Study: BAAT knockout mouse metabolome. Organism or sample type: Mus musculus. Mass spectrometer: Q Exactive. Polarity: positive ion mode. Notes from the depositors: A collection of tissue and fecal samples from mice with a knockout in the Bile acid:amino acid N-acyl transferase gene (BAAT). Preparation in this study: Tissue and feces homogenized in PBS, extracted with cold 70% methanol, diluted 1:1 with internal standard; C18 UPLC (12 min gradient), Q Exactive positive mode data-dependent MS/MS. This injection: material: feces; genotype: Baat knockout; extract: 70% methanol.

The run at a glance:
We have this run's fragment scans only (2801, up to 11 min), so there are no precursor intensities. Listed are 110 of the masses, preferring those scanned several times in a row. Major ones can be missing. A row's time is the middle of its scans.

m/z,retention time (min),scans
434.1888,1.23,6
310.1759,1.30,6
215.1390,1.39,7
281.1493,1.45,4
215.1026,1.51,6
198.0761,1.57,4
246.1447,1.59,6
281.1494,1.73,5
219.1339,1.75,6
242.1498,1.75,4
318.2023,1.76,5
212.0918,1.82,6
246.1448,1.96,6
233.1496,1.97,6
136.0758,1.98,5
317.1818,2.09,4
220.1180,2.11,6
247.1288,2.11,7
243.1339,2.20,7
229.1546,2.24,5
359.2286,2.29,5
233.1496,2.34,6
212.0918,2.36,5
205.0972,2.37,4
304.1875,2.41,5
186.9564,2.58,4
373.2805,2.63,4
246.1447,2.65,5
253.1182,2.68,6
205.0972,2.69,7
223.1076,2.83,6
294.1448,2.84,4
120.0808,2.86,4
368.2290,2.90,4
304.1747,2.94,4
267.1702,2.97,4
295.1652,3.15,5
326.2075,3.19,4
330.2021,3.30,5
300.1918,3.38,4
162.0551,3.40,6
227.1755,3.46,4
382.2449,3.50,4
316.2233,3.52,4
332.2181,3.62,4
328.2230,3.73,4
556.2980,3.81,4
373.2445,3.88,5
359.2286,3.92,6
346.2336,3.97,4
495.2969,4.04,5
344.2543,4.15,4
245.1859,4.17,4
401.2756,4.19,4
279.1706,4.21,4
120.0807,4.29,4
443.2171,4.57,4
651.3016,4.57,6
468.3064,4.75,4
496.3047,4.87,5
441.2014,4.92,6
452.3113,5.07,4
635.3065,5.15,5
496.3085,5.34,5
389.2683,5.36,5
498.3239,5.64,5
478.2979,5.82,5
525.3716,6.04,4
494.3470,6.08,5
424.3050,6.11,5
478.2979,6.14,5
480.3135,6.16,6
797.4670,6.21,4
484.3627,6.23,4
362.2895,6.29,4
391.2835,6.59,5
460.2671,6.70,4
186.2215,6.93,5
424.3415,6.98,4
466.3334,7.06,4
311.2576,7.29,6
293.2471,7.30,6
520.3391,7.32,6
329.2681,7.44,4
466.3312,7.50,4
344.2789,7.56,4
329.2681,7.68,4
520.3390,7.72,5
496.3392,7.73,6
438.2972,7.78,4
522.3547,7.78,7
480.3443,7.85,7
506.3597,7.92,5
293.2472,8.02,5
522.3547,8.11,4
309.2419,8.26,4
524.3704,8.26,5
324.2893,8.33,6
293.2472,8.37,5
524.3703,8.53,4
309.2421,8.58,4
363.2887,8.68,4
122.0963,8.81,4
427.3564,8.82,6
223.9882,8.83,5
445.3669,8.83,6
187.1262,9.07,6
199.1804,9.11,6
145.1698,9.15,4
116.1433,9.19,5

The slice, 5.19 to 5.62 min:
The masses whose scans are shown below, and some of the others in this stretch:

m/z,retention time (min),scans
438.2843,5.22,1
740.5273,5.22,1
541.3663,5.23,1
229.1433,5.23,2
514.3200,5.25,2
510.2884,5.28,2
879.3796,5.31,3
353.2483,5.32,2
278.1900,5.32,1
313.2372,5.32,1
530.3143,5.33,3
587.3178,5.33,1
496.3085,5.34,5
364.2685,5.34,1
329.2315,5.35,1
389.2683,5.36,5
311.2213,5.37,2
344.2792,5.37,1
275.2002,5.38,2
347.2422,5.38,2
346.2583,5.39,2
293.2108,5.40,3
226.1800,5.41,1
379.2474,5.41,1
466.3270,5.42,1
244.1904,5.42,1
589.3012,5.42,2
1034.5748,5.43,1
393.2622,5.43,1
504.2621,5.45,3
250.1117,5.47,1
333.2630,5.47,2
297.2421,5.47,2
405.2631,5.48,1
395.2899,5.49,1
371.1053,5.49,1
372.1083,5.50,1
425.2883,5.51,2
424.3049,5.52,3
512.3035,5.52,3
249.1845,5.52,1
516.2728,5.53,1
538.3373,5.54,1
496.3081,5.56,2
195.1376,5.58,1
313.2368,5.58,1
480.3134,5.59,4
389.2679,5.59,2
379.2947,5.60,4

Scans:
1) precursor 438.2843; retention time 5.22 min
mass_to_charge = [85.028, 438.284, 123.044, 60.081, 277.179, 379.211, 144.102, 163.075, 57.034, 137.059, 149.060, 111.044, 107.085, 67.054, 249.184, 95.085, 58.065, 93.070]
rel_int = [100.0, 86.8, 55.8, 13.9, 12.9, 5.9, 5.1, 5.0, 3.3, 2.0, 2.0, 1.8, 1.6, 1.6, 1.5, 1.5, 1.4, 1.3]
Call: acylcarnitine; CAR 17:4;O2; C24H39NO6; [M+H]+.
Fragment ions:
438.284 precursor
379.211 C21H31O6+ loss of C3H9N
277.179 C17H25O3+
163.075 C10H11O2+
144.102 C7H14NO2+
123.044 C7H7O2+
85.028 C4H5O2+
60.081 C3H10N+

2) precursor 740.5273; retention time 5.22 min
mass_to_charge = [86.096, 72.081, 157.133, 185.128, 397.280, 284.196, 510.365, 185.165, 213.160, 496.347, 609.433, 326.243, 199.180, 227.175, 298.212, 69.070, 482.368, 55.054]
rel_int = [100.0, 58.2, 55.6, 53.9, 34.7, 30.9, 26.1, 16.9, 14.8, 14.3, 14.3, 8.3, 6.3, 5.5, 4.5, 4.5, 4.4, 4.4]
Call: C37H70N7O8+; most likely C37H69N7O8 as [M+H]+. No structure assigned. Confidence 0.97. Class: Carboxylic acids and derivatives.
Fragment ions:
609.433 C31H57N6O6+
510.365 C26H48N5O5+
496.347 C25H46N5O5+
326.243 C17H32N3O3+
298.212 C15H28N3O3+
284.196 C14H26N3O3+
227.175 C12H23N2O2+
213.160 C11H21N2O2+
199.180 C11H23N2O+
185.165 C10H21N2O+
185.128 C9H17N2O2+
157.133 C8H17N2O+
86.096 C5H12N+
72.081 C4H10N+
69.070 C5H9+
55.054 C4H7+

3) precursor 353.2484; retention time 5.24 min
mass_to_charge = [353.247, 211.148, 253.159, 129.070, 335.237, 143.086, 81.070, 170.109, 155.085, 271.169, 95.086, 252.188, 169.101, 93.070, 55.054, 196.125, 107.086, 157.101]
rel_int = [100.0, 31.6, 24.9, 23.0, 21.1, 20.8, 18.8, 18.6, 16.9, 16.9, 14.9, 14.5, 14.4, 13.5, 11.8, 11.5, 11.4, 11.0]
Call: Ion formula C24H33O2+; adduct and structure open. Confidence 0.94. Class: Steroids and steroid derivatives. May be an in-source fragment.
Fragment ions:
353.247 precursor
335.237 C24H31O+ loss of H2O
271.169 C18H23O2+ loss of C6H10
253.159 C18H21O+
252.188 C19H24+•
211.148 C16H19+
196.125 C15H16+•
170.109 C13H14+•
169.101 C13H13+
157.101 C12H13+
155.085 C12H11+
143.086 C11H11+
129.070 C10H9+
107.086 C8H11+
95.086 C7H11+
93.070 C7H9+
81.070 C6H9+
55.054 C4H7+

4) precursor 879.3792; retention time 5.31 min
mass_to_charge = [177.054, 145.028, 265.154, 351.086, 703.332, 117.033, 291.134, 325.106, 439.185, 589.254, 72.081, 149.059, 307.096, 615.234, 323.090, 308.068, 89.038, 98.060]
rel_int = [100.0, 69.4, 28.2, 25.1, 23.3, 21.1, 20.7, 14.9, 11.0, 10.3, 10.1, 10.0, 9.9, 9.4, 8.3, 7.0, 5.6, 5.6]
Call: C48H55N4O12+; most likely C48H54N4O12 as [M+H]+. No structure assigned. Confidence 0.95.
Fragment ions:
703.332 C38H47N4O9+
615.234 C34H35N2O9+
589.254 C33H37N2O8+
439.185 C24H27N2O6+
351.086 C20H15O6+
325.106 C19H17O5+
323.090 C19H15O5+
307.096 C19H15O4+
291.134 C15H19N2O4+
265.154 C14H21N2O3+
177.054 C10H9O3+
149.059 C9H9O2+
145.028 C9H5O2+
117.033 C8H5O+
98.060 C5H8NO+
89.038 C7H5+
72.081 C4H10N+
Chance of each structure for C48H54N4O12 [M+H]+:
COc1cc(C=CC(=O)NCCCCNC(=O)C=Cc2cc(OC)c3c(c2)C(C(=O)NCCCCNC(=O)C=Cc2ccc(O)c(OC)c2)C(c2ccc(O)c(OC)c2)O3)ccc1O (in silico): 0.14
other: 0.86

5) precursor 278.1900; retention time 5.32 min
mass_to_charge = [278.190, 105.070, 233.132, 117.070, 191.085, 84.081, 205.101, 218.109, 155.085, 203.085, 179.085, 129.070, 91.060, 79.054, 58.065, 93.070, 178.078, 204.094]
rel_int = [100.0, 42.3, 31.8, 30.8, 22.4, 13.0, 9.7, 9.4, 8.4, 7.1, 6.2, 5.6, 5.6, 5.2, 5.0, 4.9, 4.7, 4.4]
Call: Level 3: C20H23N | [M+H]+ | Amitriptyline or isomer | CN(C)CCC=C1c2ccccc2CCc2ccccc21. Class: Benzenoids > Dibenzocycloheptenes.
Fragment ions:
278.190 precursor
233.132 C18H17+ loss of C2H7N
218.109 C17H14+•
205.101 C16H13+ loss of C4H11N
204.094 C16H12+•
191.085 C15H11+ loss of C5H13N
179.085 C14H11+ loss of C6H13N
178.078 C14H10+•
155.085 C12H11+
129.070 C10H9+
117.070 C9H9+
105.070 C8H9+
84.081 C5H10N+
58.065 C3H8N+

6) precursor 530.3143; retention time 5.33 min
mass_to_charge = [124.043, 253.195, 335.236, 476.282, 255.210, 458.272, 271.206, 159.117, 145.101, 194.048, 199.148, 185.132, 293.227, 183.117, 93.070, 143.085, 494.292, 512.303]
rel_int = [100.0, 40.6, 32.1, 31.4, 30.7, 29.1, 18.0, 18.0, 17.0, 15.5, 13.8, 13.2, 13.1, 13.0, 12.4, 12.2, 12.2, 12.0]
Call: C27H48NO7S+; most likely C27H47NO7S as [M+H]+. No structure assigned. Confidence 0.96. Class: Steroids and steroid derivatives.
Fragment ions:
512.303 C27H46NO6S+ loss of H2O
494.292 C27H44NO5S+ loss of 2 H2O
476.282 C27H42NO4S+ loss of 3 H2O
458.272 C27H40NO3S+
335.236 C24H31O+
271.206 C19H27O+
255.210 C19H27+
253.195 C19H25+
199.148 C15H19+
194.048 C6H12NO4S+
185.132 C14H17+
183.117 C14H15+
159.117 C12H15+
145.101 C11H13+
143.085 C11H11+
124.043 C3H10NO2S+
93.070 C7H9+

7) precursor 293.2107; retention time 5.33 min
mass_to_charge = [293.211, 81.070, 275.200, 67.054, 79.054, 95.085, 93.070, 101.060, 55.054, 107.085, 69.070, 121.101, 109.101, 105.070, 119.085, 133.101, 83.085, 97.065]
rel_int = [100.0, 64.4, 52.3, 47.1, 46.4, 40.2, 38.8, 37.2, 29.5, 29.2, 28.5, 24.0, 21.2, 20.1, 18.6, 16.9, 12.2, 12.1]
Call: Ion formula C18H29O3+; adduct and structure open. Confidence 1.00. Class: Fatty Acyls.
Fragment ions:
293.211 precursor
275.200 C18H27O2+ loss of H2O
133.101 C10H13+
121.101 C9H13+
119.085 C9H11+
109.101 C8H13+
107.085 C8H11+
105.070 C8H9+
101.060 C5H9O2+
97.065 C6H9O+
95.085 C7H11+
93.070 C7H9+
83.085 C6H11+
81.070 C6H9+
79.054 C6H7+
69.070 C5H9+
67.054 C5H7+
55.054 C4H7+

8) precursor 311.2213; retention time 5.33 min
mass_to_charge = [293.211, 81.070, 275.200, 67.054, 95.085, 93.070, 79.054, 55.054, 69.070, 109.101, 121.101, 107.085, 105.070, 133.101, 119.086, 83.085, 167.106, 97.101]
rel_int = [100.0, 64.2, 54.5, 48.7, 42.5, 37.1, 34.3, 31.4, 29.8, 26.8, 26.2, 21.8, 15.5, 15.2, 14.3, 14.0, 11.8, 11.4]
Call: Ion formula C18H31O4+; adduct and structure open. Confidence 1.00. Class: Fatty Acyls.
Fragment ions:
293.211 C18H29O3+ loss of H2O
275.200 C18H27O2+ loss of 2 H2O
167.106 C10H15O2+
133.101 C10H13+
121.101 C9H13+
119.086 C9H11+
109.101 C8H13+
107.085 C8H11+
105.070 C8H9+
97.101 C7H13+
95.085 C7H11+
93.070 C7H9+
83.085 C6H11+
81.070 C6H9+
79.054 C6H7+
69.070 C5H9+
67.054 C5H7+
55.054 C4H7+

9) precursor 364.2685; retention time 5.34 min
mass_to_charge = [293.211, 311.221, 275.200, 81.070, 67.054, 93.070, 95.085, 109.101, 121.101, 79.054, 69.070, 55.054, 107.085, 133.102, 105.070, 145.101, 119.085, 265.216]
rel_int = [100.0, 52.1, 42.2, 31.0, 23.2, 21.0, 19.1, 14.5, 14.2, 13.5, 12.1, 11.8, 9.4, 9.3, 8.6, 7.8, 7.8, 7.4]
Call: C18H38NO6+; most likely C18H34O6 as [M+NH4]+. No structure assigned. Confidence 1.00. Class: Fatty Acyls.
Fragment ions:
311.221 C18H31O4+ loss of 2 H2O + NH3
293.211 C18H29O3+
275.200 C18H27O2+
265.216 C17H29O2+
145.101 C11H13+
133.102 C10H13+
121.101 C9H13+
119.085 C9H11+
109.101 C8H13+
107.085 C8H11+
105.070 C8H9+
95.085 C7H11+
93.070 C7H9+
81.070 C6H9+
79.054 C6H7+
69.070 C5H9+
67.054 C5H7+
55.054 C4H7+
Chance of each structure for C18H34O6 [M+NH4]+:
Phloionic acid, O=C(O)CCCCCCCC(O)C(O)CCCCCCCC(=O)O: 0.46
other: 0.54

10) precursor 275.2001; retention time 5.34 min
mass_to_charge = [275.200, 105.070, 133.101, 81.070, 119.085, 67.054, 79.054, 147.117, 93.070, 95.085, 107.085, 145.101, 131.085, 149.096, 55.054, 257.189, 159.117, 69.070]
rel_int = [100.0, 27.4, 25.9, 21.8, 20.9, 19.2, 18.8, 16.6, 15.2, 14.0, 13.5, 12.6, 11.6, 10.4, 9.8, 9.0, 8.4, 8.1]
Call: Ion formula C18H27O2+; adduct and structure open. Confidence 1.00. Class: Fatty Acyls. May be an in-source fragment.
Fragment ions:
275.200 precursor
257.189 C18H25O+ loss of H2O
159.117 C12H15+
149.096 C10H13O+
147.117 C11H15+
145.101 C11H13+
133.101 C10H13+
131.085 C10H11+
119.085 C9H11+
107.085 C8H11+
105.070 C8H9+
95.085 C7H11+
93.070 C7H9+
81.070 C6H9+
79.054 C6H7+
69.070 C5H9+
67.054 C5H7+
55.054 C4H7+

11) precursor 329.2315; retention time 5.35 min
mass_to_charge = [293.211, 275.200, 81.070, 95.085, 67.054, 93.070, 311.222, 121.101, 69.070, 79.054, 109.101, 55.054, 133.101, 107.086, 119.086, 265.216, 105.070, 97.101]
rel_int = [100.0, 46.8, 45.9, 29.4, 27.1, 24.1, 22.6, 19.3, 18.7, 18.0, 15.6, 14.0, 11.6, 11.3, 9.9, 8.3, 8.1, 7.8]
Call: Comes out with scan 9, and the two masses fit one molecule, C18H34O6, as [M+NH4]+ there and [M+H-H2O]+ here. So this ion is probably C18H33O5+.
Fragment ions:
311.222 C18H31O4+ loss of H2O
293.211 C18H29O3+ loss of 2 H2O
275.200 C18H27O2+ loss of 3 H2O
265.216 C17H29O2+ loss of CH2O2 + H2O
133.101 C10H13+
121.101 C9H13+
119.086 C9H11+
109.101 C8H13+
107.086 C8H11+
105.070 C8H9+
97.101 C7H13+
95.085 C7H11+
93.070 C7H9+
81.070 C6H9+
79.054 C6H7+
69.070 C5H9+
67.054 C5H7+
55.054 C4H7+

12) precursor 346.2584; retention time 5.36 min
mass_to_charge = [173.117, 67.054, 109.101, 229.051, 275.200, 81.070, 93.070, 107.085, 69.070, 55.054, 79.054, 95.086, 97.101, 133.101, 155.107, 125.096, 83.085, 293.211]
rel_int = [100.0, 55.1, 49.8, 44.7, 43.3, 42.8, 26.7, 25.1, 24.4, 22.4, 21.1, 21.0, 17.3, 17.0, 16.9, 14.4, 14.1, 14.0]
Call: C18H36NO5+; most likely C18H32O5 as [M+NH4]+. No structure assigned. Confidence 0.98. Class: Fatty Acyls.
Fragment ions:
293.211 C18H29O3+ loss of 2 H2O + NH3
275.200 C18H27O2+
173.117 C9H17O3+
155.107 C9H15O2+
133.101 C10H13+
125.096 C8H13O+
109.101 C8H13+
107.085 C8H11+
97.101 C7H13+
95.086 C7H11+
93.070 C7H9+
83.085 C6H11+
81.070 C6H9+
79.054 C6H7+
69.070 C5H9+
67.054 C5H7+
55.054 C4H7+

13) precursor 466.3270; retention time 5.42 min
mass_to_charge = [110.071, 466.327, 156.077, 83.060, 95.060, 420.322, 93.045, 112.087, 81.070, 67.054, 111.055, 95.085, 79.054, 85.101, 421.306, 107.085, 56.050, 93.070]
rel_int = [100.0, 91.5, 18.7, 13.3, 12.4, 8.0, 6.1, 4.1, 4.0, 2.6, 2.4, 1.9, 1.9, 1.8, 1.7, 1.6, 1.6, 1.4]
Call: Ion formula C25H44N3O5+; adduct and structure open. Confidence 0.99.
Fragment ions:
466.327 precursor
420.322 C24H42N3O3+ loss of CH2O2
156.077 C6H10N3O2+
112.087 C5H10N3+
110.071 C5H8N3+
95.060 C5H7N2+
93.045 C5H5N2+
83.060 C4H7N2+
81.070 C6H9+

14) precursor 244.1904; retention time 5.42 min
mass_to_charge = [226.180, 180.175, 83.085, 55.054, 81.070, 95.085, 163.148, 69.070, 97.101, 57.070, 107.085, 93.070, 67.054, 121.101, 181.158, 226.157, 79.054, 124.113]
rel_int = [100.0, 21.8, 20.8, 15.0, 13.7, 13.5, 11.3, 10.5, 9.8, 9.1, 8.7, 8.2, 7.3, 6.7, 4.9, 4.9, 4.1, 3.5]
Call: C13H26NO3+; most likely C13H25NO3 as [M+H]+. No structure assigned. Confidence 0.97. Class: Fatty Acyls.
Fragment ions:
226.180 C13H24NO2+ loss of H2O
181.158 C12H21O+ loss of CH5NO2
180.175 C12H22N+ loss of CH2O2 + H2O
163.148 C12H19+
121.101 C9H13+
107.085 C8H11+
97.101 C7H13+
95.085 C7H11+
93.070 C7H9+
83.085 C6H11+
81.070 C6H9+
79.054 C6H7+
69.070 C5H9+
67.054 C5H7+
57.070 C4H9+
55.054 C4H7+
Chance of each structure for C13H25NO3 [M+H]+:
13-amino-13-oxotridecanoic acid, NC(=O)CCCCCCCCCCCC(=O)O (in silico): 0.21
other: 0.79

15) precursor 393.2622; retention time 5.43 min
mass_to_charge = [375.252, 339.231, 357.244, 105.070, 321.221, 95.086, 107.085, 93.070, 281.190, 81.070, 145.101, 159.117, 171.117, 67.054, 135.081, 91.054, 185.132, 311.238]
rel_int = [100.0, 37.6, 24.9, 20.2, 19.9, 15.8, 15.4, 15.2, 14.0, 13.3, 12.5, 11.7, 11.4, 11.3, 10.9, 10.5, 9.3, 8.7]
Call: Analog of Digitoxigenin (CC12CCC(O)CC1CCC1C2CCC2(C)C(C3=CC(=O)OC3)CCC12O); mass difference +18.0106, +H2O. Ion formula C23H37O5+. The formula is firmer than the structure.
Fragment ions:
375.252 C23H35O4+ loss of H2O
339.231 C23H31O2+ loss of 3 H2O
321.221 C23H29O+
311.238 C22H31O+
185.132 C14H17+
171.117 C13H15+
159.117 C12H15+
145.101 C11H13+
135.081 C9H11O+
107.085 C8H11+
105.070 C8H9+
95.086 C7H11+
93.070 C7H9+
91.054 C7H7+
81.070 C6H9+

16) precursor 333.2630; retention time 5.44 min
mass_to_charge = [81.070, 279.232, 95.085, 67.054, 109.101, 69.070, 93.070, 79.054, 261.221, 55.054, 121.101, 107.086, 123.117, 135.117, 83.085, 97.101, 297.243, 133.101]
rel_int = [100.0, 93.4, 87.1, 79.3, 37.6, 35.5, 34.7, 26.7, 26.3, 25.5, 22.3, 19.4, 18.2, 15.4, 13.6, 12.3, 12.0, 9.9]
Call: C18H37O5+; most likely C18H36O5 as [M+H]+. No structure assigned. Confidence 0.98. Class: Fatty Acyls.
Fragment ions:
297.243 C18H33O3+ loss of 2 H2O
279.232 C18H31O2+ loss of 3 H2O
261.221 C18H29O+
135.117 C10H15+
133.101 C10H13+
123.117 C9H15+
121.101 C9H13+
109.101 C8H13+
107.086 C8H11+
97.101 C7H13+
95.085 C7H11+
93.070 C7H9+
83.085 C6H11+
81.070 C6H9+
79.054 C6H7+
69.070 C5H9+
67.054 C5H7+
55.054 C4H7+
Chance of each structure for C18H36O5 [M+H]+:
CCCCCC(O)C(O)CC(O)CCCCCCCCC(=O)O (in silico): 0.05
9,10,13-trihydroxystearic acid, CCCCCC(O)CCC(O)C(O)CCCCCCCC(=O)O: 0.04
9,12,13-trihydroxyoctadecanoic acid, CCCCCC(O)C(O)CCC(O)CCCCCCCC(=O)O (in silico): 0.03
other: 0.88

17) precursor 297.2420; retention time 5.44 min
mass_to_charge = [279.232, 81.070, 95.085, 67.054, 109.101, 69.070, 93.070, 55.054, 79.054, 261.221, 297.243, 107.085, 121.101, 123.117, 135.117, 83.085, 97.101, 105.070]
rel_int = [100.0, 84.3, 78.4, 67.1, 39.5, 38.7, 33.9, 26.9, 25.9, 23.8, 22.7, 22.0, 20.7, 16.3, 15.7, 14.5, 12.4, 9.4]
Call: Ion formula C18H33O3+; adduct and structure open. Confidence 1.00.
Fragment ions:
297.243 precursor
279.232 C18H31O2+ loss of H2O
261.221 C18H29O+ loss of 2 H2O
135.117 C10H15+
123.117 C9H15+
121.101 C9H13+
109.101 C8H13+
107.085 C8H11+
105.070 C8H9+
97.101 C7H13+
95.085 C7H11+
93.070 C7H9+
83.085 C6H11+
81.070 C6H9+
79.054 C6H7+
69.070 C5H9+
67.054 C5H7+
55.054 C4H7+

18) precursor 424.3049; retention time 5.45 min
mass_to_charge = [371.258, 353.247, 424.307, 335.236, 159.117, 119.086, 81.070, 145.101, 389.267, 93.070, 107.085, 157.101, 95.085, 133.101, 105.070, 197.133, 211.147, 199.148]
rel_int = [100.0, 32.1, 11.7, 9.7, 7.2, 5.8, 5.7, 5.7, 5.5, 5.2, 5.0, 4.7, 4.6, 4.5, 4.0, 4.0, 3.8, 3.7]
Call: Putatively 3-Dehydrocholic acid (C24H38O5, [M+NH4]+): CC(CCC(=O)O)C1CCC2C3C(O)CC4CC(=O)CCC4(C)C3CC(O)C12C. (Lipids and lipid-like molecules / Steroids and steroid derivatives).
Fragment ions:
424.307 precursor
371.258 C24H35O3+ loss of 2 H2O + NH3
353.247 C24H33O2+
335.236 C24H31O+
211.147 C16H19+
199.148 C15H19+
197.133 C15H17+
159.117 C12H15+
157.101 C12H13+
145.101 C11H13+
133.101 C10H13+
119.086 C9H11+
107.085 C8H11+
105.070 C8H9+
95.085 C7H11+
93.070 C7H9+
81.070 C6H9+

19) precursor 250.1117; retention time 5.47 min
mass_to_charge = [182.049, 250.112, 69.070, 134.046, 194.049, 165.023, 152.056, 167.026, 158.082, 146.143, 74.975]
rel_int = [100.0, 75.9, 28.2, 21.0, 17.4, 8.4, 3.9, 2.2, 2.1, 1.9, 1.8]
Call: C11H16N5S+; most likely C11H15N5S as [M+H]+. No structure assigned. Confidence 0.95. Class: Imidazopyrimidines.
Fragment ions:
250.112 precursor
194.049 C7H8N5S+ loss of C4H8
182.049 C6H8N5S+ loss of C5H8
165.023 C6H5N4S+ loss of C5H11N
134.046 C5H4N5+
69.070 C5H9+
Chance of each structure for C11H15N5S [M+H]+:
N-(3-methylbut-2-enyl)-2-methylsulfanyl-7H-purin-6-amine, CSc1nc(NCC=C(C)C)c2[nH]cnc2n1: 0.34
other: 0.66

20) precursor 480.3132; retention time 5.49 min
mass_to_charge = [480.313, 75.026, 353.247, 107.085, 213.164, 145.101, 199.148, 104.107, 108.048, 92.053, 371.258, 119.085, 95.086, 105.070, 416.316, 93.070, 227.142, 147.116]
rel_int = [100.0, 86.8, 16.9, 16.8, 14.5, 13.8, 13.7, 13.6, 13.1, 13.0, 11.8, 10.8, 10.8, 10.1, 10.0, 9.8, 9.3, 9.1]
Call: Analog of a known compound (CSCCNC1CCC2(C)C(C1)CC(O)C1C2CC(O)C2(C)C(C(C)CCC(=O)O)CCC12); mass difference -2.0157, -H2. Formula C27H45NO4S, [M+H]+. The link is tentative.
Fragment ions:
480.313 precursor
353.247 C24H33O2+
227.142 C16H19O+
213.164 C16H21+
199.148 C15H19+
147.116 C11H15+
145.101 C11H13+
119.085 C9H11+
107.085 C8H11+
105.070 C8H9+
95.086 C7H11+
93.070 C7H9+
92.053 C3H10NS+
75.026 C3H7S+

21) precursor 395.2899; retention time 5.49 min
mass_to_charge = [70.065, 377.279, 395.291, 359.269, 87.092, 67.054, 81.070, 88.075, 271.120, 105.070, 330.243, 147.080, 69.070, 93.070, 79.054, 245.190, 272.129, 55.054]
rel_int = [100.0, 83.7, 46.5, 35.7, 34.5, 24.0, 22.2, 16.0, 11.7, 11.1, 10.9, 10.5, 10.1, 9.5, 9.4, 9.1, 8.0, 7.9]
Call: Ion formula C22H39N2O4+; adduct and structure open. Confidence 0.97.
Fragment ions:
395.291 precursor
377.279 C22H37N2O3+ loss of H2O
359.269 C22H35N2O2+ loss of 2 H2O
330.243 C21H32NO2+
245.190 C17H25O+
147.080 C10H11O+
105.070 C8H9+
93.070 C7H9+
88.075 C4H10NO+
87.092 C4H11N2+
81.070 C6H9+
79.054 C6H7+
70.065 C4H8N+
69.070 C5H9+
67.054 C5H7+
55.054 C4H7+

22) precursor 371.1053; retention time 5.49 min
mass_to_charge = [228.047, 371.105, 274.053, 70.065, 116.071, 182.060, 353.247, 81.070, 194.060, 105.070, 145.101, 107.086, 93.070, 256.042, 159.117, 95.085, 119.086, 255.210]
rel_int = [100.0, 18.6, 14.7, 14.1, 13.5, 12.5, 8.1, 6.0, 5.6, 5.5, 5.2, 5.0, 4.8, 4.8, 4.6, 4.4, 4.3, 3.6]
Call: Best ion formula, uncertain: C19H19N2O4S+. Confidence 0.75. Class: Carboxylic acids and derivatives.
Fragment ions:
371.105 precursor
274.053 C14H12NO3S+ loss of C5H7NO
256.042 C14H10NO2S+
228.047 C13H10NOS+
194.060 C13H8NO+
182.060 C12H8NO+
159.117 C12H15+
145.101 C11H13+
119.086 C9H11+
116.071 C5H10NO2+
107.086 C8H11+
105.070 C8H9+
95.085 C7H11+
93.070 C7H9+
81.070 C6H9+
70.065 C4H8N+

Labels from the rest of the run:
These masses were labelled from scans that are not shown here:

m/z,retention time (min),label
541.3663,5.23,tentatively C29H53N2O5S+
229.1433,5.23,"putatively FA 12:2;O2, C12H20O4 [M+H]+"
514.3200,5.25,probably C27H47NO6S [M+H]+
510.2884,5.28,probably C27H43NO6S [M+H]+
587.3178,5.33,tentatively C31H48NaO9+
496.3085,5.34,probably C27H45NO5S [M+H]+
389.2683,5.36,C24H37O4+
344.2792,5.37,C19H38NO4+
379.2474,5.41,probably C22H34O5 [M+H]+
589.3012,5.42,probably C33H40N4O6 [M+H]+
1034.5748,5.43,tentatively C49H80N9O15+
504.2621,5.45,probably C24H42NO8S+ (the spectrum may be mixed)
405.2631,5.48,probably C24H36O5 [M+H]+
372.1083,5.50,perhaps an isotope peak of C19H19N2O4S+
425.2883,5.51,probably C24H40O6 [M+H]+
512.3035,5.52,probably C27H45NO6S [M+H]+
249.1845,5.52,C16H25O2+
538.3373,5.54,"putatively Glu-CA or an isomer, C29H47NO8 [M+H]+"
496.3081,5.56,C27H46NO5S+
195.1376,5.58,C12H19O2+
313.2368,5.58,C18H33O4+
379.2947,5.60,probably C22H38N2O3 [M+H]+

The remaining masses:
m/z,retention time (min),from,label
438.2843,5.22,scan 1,"CAR 17:4;O2, C24H39NO6 [M+H]+"
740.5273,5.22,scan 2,probably C37H69N7O8 [M+H]+
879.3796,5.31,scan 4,probably C48H54N4O12 [M+H]+
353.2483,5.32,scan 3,C24H33O2+
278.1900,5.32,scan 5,"tentatively Amitriptyline or an isomer, C20H23N [M+H]+"
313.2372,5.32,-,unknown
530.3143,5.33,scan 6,probably C27H47NO7S [M+H]+
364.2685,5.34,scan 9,probably C18H34O6 [M+NH4]+
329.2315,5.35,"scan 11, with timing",probably [M+H-H2O]+ of the molecule that gives 364.2685 (C18H34O6)
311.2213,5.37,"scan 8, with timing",probably [M+H-2H2O]+ of the molecule that gives 364.2685 (C18H34O6)
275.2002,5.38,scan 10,C18H27O2+
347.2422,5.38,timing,probably [M+H]+ of the molecule that gives 364.2685 (C18H34O6)
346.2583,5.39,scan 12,probably C18H32O5 [M+NH4]+
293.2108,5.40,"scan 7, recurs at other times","C18H29O3+ (perhaps background, or a peak's tail)"
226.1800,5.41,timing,probably [M+H-H2O]+ of the molecule that gives 244.1904 (C13H25NO3)
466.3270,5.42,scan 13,C25H44N3O5+
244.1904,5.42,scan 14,probably C13H25NO3 [M+H]+
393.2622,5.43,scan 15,C23H37O5+
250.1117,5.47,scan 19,probably C11H15N5S [M+H]+
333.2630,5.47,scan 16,probably C18H36O5 [M+H]+
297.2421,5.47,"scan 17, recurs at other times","C18H33O3+ (perhaps background, or a peak's tail)"
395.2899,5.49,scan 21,C22H39N2O4+
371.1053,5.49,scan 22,tentatively C19H19N2O4S+
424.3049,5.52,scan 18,"putatively 3-Dehydrocholic acid, C24H38O5 [M+NH4]+"
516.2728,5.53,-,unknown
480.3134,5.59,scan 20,probably C27H45NO4S [M+H]+
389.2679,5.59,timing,probably [M+H-H2O]+ of the molecule that gives 424.3049 (putatively 3-Dehydrocholic acid)

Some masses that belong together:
- At 5.34 min, 4 masses probably come from one molecule, C18H34O6: 364.2685 [M+NH4]+, 347.2422 [M+H]+, 329.2315 [M+H-H2O]+ and 311.2213 [M+H-2H2O]+.
- At 5.42 min, 2 masses probably come from one molecule, C13H25NO3: 244.1904 [M+H]+ and 226.1800 [M+H-H2O]+.
- At 5.52 min, 2 masses probably come from one molecule, putatively 3-Dehydrocholic acid (C24H38O5): 424.3049 [M+NH4]+ and 389.2679 [M+H-H2O]+.